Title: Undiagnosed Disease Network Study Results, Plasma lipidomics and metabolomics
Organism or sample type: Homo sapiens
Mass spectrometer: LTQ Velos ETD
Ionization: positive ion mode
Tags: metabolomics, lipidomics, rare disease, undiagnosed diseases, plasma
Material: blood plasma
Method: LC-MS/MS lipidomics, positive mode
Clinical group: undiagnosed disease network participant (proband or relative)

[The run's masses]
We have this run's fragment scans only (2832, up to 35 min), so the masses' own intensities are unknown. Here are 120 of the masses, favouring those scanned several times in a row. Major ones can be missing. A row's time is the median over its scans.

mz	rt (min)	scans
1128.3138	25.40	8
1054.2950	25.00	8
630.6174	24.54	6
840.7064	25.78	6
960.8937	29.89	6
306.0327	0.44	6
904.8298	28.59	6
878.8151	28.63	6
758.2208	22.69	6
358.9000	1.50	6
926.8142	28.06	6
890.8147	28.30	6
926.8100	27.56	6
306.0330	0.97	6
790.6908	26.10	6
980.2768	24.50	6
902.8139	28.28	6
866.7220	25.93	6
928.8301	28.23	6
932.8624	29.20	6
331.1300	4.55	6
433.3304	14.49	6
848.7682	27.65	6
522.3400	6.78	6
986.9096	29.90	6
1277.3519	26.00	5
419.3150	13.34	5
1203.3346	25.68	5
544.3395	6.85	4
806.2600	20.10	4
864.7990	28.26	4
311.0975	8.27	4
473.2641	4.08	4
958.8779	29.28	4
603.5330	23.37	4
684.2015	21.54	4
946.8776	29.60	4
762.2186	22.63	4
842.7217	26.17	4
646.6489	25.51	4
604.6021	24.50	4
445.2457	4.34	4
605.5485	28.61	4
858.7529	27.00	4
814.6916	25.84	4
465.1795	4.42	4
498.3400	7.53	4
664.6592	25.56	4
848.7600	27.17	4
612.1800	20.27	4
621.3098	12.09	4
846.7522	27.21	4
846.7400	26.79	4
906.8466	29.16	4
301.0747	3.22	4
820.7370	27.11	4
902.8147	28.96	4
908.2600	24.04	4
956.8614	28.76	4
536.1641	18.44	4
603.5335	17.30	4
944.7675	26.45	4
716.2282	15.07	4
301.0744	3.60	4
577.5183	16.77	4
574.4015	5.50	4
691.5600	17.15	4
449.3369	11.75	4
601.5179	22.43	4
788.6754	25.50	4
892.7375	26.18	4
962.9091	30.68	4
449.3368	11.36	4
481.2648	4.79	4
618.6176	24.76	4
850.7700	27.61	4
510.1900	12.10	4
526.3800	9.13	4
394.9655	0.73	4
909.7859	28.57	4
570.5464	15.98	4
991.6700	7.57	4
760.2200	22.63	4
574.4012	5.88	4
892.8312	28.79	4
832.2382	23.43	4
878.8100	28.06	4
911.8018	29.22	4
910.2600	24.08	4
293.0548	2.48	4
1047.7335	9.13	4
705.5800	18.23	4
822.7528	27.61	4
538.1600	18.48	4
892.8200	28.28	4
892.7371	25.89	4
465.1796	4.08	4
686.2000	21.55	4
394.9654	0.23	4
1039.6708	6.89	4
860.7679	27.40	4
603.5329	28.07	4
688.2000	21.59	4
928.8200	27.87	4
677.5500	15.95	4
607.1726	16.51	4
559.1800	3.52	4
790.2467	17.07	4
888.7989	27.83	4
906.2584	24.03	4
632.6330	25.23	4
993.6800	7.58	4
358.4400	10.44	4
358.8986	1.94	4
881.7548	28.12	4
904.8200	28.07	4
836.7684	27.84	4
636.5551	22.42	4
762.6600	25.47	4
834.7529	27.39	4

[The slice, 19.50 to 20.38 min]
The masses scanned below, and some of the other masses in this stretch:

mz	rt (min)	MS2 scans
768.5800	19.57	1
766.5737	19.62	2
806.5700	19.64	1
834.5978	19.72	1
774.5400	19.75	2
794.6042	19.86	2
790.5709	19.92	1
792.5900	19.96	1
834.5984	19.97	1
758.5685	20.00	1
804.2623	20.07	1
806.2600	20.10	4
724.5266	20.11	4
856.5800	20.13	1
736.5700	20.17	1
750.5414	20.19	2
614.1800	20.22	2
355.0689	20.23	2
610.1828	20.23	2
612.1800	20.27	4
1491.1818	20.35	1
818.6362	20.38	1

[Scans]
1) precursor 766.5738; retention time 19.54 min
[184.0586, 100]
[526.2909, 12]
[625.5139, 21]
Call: Tentative composition C44H81NO7P+.

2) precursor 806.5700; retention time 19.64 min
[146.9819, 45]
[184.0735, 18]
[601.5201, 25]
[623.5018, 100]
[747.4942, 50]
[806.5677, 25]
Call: Likely the lipid PC 36:3 (C44H82NO8P, [M+Na]+). Confidence 0.84.
Peaks:
146.9819 C2H5NaO4P+
601.5201 C39H69O4+
747.4942 C41H73NaO8P+ (loss of C3H9N)
806.5677 precursor

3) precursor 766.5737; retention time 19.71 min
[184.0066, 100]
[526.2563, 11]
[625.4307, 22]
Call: Tentative composition C44H81NO7P+. A better scan would help confirm this. Confidence 0.82.

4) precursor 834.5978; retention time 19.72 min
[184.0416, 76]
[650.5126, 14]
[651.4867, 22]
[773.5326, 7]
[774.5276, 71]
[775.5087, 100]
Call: Tentative composition C48H85NO8P+. A better scan would help confirm this. Some main peaks are unassigned, so the spectrum may be mixed.

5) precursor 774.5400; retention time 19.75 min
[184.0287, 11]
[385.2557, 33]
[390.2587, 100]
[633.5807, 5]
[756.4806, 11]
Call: Tentative composition C45H77NO7P+. A better scan would help confirm this.

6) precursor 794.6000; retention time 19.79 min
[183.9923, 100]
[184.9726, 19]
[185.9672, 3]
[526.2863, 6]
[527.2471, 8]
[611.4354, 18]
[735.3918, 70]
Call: Tentative composition C46H85NO7P+. A better scan would help confirm this.

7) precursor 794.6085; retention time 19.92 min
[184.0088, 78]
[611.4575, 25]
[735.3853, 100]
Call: Tentative composition C46H85NO7P+. A better scan would help confirm this. Some main peaks are unassigned, so the spectrum may be mixed.

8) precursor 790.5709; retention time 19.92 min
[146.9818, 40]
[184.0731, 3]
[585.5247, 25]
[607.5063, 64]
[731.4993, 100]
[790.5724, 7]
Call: C44H82NNaO7P+; most likely C44H82NO7P as [M+Na]+. No structure assigned. Confidence 0.75.
Peaks:
146.9818 C2H5NaO4P+
585.5247 C39H69O3+
731.4993 C41H73NaO7P+ (loss of C3H9N)
790.5724 precursor

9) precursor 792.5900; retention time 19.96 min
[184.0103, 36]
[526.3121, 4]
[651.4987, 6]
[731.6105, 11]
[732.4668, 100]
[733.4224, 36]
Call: Tentative composition C46H83NO7P+. A better scan would help confirm this. Some main peaks are unassigned, so the spectrum may be mixed.

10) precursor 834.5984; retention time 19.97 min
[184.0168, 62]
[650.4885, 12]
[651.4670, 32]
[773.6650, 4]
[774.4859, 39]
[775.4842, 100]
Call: Tentative composition C48H85NO8P+. A better scan would help confirm this. Some main peaks are unassigned, so the spectrum may be mixed.

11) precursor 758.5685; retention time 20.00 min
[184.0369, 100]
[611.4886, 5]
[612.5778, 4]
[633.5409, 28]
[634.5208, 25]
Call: A weak lead: PC 34:2, C42H80NO8P, [M+H]+. A better scan would help confirm this. Confidence 0.65.
Peaks:
184.0369 C4H11NO5P+

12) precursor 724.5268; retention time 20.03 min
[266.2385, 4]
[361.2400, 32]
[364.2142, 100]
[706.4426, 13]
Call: Composition C41H75NO7P+; not identified further. A better scan would help confirm this.

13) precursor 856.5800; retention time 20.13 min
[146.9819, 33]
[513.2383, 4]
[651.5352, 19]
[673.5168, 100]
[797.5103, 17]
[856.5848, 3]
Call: A weak lead: PC 40:6, C48H84NO8P, [M+Na]+. Confidence 0.61.
Peaks:
146.9819 C2H5NaO4P+
513.2383 C27H39NaO6P+
797.5103 C45H75NaO8P+ (loss of C3H9N)
856.5848 precursor

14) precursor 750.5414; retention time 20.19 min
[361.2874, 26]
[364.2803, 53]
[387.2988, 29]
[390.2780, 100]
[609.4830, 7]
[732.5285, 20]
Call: Tentative composition C43H77NO7P+. Confidence 0.79.
Peaks:
609.4830 C33H70O7P+

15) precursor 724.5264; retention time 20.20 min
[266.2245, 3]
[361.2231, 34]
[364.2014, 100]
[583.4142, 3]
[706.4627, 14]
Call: Tentative composition C41H75NO7P+. A better scan would help confirm this. Confidence 0.69.

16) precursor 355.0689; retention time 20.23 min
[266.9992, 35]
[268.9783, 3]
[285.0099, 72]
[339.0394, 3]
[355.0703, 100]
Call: Reads as siloxane background ion. Confidence 0.95.

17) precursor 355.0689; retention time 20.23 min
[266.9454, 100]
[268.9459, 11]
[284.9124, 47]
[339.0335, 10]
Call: Reads as siloxane background ion. A better scan would help confirm this. Confidence 0.93.

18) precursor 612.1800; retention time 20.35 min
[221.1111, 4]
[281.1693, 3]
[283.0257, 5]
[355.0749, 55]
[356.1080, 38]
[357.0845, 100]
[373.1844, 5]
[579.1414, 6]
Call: Reads as siloxane background ion. A better scan would help confirm this. Confidence 0.89.

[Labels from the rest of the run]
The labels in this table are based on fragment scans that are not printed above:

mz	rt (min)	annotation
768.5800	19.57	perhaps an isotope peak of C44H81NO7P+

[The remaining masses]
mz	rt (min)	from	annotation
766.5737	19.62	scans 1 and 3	tentatively C44H81NO7P+
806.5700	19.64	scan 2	likely PC 36:3, C44H82NO8P [M+Na]+
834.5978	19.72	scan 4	tentatively C48H85NO8P+ (the spectrum may be mixed)
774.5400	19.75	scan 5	tentatively C45H77NO7P+
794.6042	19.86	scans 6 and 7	tentatively C46H85NO7P+
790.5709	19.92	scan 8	probably C44H82NO7P [M+Na]+
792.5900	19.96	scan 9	tentatively C46H83NO7P+ (the spectrum may be mixed)
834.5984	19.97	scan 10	tentatively C48H85NO8P+ (the spectrum may be mixed)
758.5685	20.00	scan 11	tentatively PC 34:2, C42H80NO8P [M+H]+
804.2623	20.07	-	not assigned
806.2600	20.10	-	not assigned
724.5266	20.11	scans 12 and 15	probably C41H75NO7P+
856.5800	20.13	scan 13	tentatively PC 40:6, C48H84NO8P [M+Na]+
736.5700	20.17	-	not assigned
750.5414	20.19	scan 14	tentatively C43H77NO7P+
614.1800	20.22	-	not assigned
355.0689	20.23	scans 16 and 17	probably a siloxane background ion
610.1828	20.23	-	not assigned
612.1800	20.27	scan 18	probably a siloxane background ion
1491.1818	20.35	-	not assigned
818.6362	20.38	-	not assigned